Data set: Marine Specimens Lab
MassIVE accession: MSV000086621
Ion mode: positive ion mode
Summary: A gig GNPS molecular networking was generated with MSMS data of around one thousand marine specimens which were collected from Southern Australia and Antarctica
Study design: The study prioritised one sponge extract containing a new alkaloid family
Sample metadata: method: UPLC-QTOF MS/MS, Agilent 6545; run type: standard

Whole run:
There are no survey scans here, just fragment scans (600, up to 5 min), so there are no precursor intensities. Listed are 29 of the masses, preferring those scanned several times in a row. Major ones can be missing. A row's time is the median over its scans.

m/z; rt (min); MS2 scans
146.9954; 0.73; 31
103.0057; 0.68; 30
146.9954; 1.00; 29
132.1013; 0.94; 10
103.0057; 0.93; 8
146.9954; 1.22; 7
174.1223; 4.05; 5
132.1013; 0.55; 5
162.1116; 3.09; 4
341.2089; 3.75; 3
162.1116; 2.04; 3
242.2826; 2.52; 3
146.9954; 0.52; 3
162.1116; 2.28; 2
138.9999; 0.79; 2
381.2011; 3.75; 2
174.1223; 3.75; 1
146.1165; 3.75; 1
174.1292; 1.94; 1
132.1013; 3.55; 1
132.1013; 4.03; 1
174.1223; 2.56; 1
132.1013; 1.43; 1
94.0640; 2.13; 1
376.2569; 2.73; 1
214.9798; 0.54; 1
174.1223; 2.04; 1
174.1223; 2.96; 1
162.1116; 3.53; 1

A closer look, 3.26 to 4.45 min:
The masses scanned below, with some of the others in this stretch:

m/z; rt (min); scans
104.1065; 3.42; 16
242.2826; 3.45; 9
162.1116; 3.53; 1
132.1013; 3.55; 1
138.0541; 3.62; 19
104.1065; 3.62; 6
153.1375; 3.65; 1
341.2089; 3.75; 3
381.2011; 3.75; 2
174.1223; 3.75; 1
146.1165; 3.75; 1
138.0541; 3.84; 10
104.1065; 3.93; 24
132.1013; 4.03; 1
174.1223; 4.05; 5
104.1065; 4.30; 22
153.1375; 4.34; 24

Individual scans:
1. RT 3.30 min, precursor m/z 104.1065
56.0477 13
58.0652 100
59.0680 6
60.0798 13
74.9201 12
Ion formula C5H14NO+; adduct and structure open.
Assigned peaks:
m/z 60.0798 C3H10N+
m/z 58.0652 C3H8N+

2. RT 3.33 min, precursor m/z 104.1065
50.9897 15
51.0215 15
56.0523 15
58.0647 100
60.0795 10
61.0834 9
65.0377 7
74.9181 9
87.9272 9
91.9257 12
Ion formula C5H14NO+; adduct and structure open.
Assigned peaks:
m/z 60.0795 C3H10N+
m/z 58.0647 C3H8N+

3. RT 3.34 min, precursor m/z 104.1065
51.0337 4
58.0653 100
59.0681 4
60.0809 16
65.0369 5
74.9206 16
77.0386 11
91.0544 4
Ion formula C5H14NO+; adduct and structure open.
Assigned peaks:
m/z 60.0809 C3H10N+
m/z 58.0653 C3H8N+

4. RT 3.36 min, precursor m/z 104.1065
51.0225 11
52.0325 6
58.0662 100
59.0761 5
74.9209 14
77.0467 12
Ion formula C5H14NO+; adduct and structure open.
Assigned peaks:
m/z 58.0662 C3H8N+

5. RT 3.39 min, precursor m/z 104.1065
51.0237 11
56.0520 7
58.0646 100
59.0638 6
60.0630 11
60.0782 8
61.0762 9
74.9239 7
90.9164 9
Ion formula C5H14NO+; adduct and structure open. This scan alone may not settle the call.
Assigned peaks:
m/z 58.0646 C3H8N+

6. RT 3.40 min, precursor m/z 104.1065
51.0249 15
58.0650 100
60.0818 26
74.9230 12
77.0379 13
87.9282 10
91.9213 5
Ion formula C5H14NO+; adduct and structure open.
Assigned peaks:
m/z 60.0818 C3H10N+
m/z 58.0650 C3H8N+

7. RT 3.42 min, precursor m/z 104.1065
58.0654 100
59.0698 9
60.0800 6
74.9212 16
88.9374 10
Ion formula C5H14NO+; adduct and structure open.
Assigned peaks:
m/z 60.0800 C3H10N+
m/z 58.0654 C3H8N+

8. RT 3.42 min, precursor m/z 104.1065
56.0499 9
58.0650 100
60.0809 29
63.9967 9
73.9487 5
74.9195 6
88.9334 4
[M]+ of C5H14NO: Choline, C[N+](C)(C)CCO.
Assigned peaks:
m/z 60.0809 C3H10N+ protonated trimethylamine
m/z 58.0650 C3H8N+ dimethyliminium
m/z 56.0499 C3H6N+
Candidates for C5H14NO [M]+, with the chance of each:
Choline, C[N+](C)(C)CCO (0.91)
something else (0.09)

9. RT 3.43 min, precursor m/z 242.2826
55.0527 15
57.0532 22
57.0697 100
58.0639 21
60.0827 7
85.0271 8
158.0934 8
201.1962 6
Ion formula C16H36N+; adduct and structure open. Class: Organonitrogen compounds.
Assigned peaks:
m/z 58.0639 C3H8N+
m/z 57.0697 C4H9+
m/z 55.0527 C4H7+

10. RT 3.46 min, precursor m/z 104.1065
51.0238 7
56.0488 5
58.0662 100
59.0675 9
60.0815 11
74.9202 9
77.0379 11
Ion formula C5H14NO+; adduct and structure open. Class: Organonitrogen compounds.
Assigned peaks:
m/z 60.0815 C3H10N+
m/z 58.0662 C3H8N+
m/z 56.0488 C3H6N+

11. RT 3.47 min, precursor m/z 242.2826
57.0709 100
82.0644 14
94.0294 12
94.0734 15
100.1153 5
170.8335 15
Ion formula C16H36N+; adduct and structure open.
Assigned peaks:
m/z 57.0709 C4H9+

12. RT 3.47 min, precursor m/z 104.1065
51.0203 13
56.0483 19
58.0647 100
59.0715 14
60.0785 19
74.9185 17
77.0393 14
Ion formula C5H14NO+; adduct and structure open.
Assigned peaks:
m/z 58.0647 C3H8N+
m/z 56.0483 C3H6N+

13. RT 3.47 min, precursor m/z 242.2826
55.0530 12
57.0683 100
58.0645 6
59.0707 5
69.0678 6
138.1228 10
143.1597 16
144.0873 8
Ion formula C16H36N+; adduct and structure open. Class: Organonitrogen compounds.
Assigned peaks:
m/z 58.0645 C3H8N+
m/z 57.0683 C4H9+
m/z 55.0530 C4H7+

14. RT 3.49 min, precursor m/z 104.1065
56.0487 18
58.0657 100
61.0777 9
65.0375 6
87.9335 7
Ion formula C5H14NO+; adduct and structure open.
Assigned peaks:
m/z 58.0657 C3H8N+
m/z 56.0487 C3H6N+

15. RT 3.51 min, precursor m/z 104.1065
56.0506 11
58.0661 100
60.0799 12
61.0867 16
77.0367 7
Ion formula C5H14NO+; adduct and structure open. Class: Organonitrogen compounds.
Assigned peaks:
m/z 60.0799 C3H10N+
m/z 58.0661 C3H8N+
m/z 56.0506 C3H6N+

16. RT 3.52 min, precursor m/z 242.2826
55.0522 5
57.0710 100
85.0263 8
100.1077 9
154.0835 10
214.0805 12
Ion formula C16H36N+; adduct and structure open.
Assigned peaks:
m/z 57.0710 C4H9+

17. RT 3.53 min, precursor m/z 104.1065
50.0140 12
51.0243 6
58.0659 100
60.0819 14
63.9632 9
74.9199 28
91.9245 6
Ion formula C5H14NO+; adduct and structure open.
Assigned peaks:
m/z 60.0819 C3H10N+
m/z 58.0659 C3H8N+

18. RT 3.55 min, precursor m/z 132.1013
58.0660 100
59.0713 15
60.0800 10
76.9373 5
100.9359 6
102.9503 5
Ion formula C6H14NO2+; adduct and structure open.
Assigned peaks:
m/z 60.0800 C3H10N+
m/z 58.0660 C3H8N+
Candidates for C6H13NO2 [M+H]+, with the chance of each:
Beta-alanine betaine, C[N+](C)(C)CCC(=O)[O-] (0.47)
something else (0.53)

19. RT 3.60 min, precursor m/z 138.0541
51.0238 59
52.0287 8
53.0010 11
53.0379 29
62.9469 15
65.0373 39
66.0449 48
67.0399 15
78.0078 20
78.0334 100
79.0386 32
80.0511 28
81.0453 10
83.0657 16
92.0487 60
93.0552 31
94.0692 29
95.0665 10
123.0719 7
[M]+ of C7H8NO2; a weak lead is Trigonelline, C[n+]1cccc(C(=O)[O-])c1 or something close to it. This scan alone may not settle the call.
Assigned peaks:
m/z 92.0487 C6H6N+
m/z 78.0334 C5H4N+
m/z 65.0373 C5H5+
m/z 53.0379 C4H5+
m/z 53.0010 C3HO+
m/z 51.0238 C4H3+
Candidates, with the chance of each:
Trigonelline, C[n+]1cccc(C(=O)[O-])c1 as [M]+ (0.43)
Homarine, C[n+]1ccccc1C(=O)[O-] as [M+H]+ (0.19)
something else (0.38)

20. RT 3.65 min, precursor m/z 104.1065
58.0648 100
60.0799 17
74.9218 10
Ion formula C5H14NO+; adduct and structure open. Class: Organonitrogen compounds.
Assigned peaks:
m/z 60.0799 C3H10N+
m/z 58.0648 C3H8N+

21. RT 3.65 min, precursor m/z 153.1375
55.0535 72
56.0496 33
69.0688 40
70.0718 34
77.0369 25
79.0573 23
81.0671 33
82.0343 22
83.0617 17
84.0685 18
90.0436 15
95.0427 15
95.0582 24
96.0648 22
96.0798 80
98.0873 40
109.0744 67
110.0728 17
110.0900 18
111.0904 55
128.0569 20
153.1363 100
Losses from the precursor: C3H6 to 111.0904. Small ions: 69.0688 C5H9+, 56.0496 C3H6N+, 55.0535 C4H7+. Formula: undetermined. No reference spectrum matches.

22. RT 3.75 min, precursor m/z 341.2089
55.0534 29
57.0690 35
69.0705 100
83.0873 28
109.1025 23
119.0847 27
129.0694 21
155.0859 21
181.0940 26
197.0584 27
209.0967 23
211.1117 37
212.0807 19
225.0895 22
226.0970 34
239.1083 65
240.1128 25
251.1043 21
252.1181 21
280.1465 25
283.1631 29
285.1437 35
Best ion formula, uncertain: C22H29O3+.
Assigned peaks:
m/z 239.1083 C16H15O2+
m/z 225.0895 C15H13O2+
m/z 211.1117 C15H15O+
m/z 209.0967 C15H13O+
m/z 197.0584 C13H9O2+
m/z 155.0859 C12H11+
m/z 129.0694 C10H9+
m/z 119.0847 C9H11+
m/z 109.1025 C8H13+
m/z 69.0705 C5H9+
m/z 57.0690 C4H9+
m/z 55.0534 C4H7+

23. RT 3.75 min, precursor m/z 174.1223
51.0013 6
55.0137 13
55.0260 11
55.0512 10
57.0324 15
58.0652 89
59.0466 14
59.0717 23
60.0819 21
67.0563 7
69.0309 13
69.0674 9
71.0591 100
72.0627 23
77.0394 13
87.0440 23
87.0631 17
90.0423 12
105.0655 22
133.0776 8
Best ion formula, uncertain: C7H16N3O2+.
Assigned peaks:
m/z 105.0655 C3H9N2O2+
m/z 87.0440 C4H7O2+
m/z 77.0394 C6H5+
m/z 71.0591 C3H7N2+
m/z 60.0819 C3H10N+
m/z 58.0652 C3H8N+
m/z 57.0324 C3H5O+

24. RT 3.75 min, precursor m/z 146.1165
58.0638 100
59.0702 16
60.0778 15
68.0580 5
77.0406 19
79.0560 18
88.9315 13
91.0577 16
Best ion formula, uncertain: C7H16NO2+.
Assigned peaks:
m/z 58.0638 C3H8N+

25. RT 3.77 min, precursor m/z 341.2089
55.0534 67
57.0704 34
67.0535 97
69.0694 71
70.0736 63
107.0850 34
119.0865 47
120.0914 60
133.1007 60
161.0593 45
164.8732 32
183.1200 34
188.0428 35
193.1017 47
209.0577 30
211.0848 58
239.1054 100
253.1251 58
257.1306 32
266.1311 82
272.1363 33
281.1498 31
Ranked ion formulas (unconfirmed): C22H29O3+, score 0.65. If C22H29O3+: fragment formulas: 257.1306 C20H17+, 239.1054 C16H15O2+, 193.1017 C15H13+, 161.0593 C10H9O2+, 133.1007 C10H13+, 119.0865 C9H11+, 107.0850 C8H11+, 69.0694 C5H9+, 67.0535 C5H7+, 57.0704 C4H9+, 55.0534 C4H7+. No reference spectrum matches.

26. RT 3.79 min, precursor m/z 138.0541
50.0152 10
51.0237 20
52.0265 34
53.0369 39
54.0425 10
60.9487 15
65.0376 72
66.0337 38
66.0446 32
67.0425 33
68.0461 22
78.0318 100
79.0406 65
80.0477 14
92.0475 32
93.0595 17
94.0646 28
Ion formula C7H8NO2+; adduct and structure open. This scan alone may not settle the call.

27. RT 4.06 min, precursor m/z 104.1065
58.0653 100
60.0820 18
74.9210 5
Ion formula C5H14NO+; adduct and structure open.
Assigned peaks:
m/z 60.0820 C3H10N+
m/z 58.0653 C3H8N+

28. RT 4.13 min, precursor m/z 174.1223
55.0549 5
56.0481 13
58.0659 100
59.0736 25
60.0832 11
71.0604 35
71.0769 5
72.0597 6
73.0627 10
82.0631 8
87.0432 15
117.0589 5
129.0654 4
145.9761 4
Best ion formula, uncertain: C7H16N3O2+.
Assigned peaks:
m/z 129.0654 C5H9N2O2+
m/z 87.0432 C4H7O2+
m/z 71.0604 C3H7N2+
m/z 58.0659 C3H8N+
m/z 56.0481 C3H6N+
m/z 55.0549 C4H7+

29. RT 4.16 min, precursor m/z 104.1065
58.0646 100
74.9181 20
Ion formula C5H14NO+; adduct and structure open.
Assigned peaks:
m/z 58.0646 C3H8N+

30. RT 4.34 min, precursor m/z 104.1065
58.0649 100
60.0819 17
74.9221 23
Ion formula C5H14NO+; adduct and structure open.
Assigned peaks:
m/z 60.0819 C3H10N+
m/z 58.0649 C3H8N+

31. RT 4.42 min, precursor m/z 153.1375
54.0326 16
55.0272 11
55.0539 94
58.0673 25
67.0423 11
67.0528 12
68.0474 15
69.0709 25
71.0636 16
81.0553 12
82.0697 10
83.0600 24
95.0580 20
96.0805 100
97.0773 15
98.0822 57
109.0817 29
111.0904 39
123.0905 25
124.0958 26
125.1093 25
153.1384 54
[M+H]+ of C9H16N2. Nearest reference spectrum 1,8-Diazabicyclo[5.4.0]undec-7-ene, C1CCC2=NCCCN2CC1; the fit is partial, so an isomer is as likely.
Assigned peaks:
m/z 153.1384 C9H17N2+ (precursor)
m/z 123.0905 C7H11N2+
m/z 111.0904 C6H11N2+
m/z 97.0773 C5H9N2+
m/z 96.0805 C6H10N+
m/z 83.0600 C4H7N2+
m/z 69.0709 C5H9+
m/z 55.0539 C4H7+
m/z 54.0326 C3H4N+

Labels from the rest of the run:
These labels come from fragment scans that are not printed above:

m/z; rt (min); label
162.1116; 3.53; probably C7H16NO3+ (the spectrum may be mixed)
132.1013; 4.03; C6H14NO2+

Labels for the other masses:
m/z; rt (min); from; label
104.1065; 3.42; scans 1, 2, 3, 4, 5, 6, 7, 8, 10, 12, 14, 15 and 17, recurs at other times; Choline, C5H14NO [M]+ (perhaps background, or a peak's tail)
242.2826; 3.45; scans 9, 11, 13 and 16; C16H36N+
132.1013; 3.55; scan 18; C6H14NO2+
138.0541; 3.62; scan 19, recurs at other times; tentatively Trigonelline or an isomer, C7H8NO2 [M]+ (perhaps background, or a peak's tail)
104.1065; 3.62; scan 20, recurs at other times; C5H14NO+ (perhaps background, or a peak's tail)
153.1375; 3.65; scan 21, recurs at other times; unlabelled (perhaps background, or a peak's tail)
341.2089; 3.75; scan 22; tentatively C22H29O3+
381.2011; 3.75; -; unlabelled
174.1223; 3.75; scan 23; tentatively C7H16N3O2+
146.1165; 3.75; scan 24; tentatively C7H16NO2+
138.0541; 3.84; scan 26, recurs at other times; probably C7H8NO2+ (perhaps background, or a peak's tail)
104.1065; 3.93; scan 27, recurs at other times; C5H14NO+ (perhaps background, or a peak's tail)
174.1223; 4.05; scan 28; tentatively C7H16N3O2+
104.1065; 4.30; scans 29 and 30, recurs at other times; C5H14NO+ (perhaps background, or a peak's tail)
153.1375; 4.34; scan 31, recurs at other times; tentatively 1,8-Diazabicyclo[5.4.0]undec-7-ene or an isomer, C9H16N2 [M+H]+, usually a lab contaminant (perhaps background, or a peak's tail)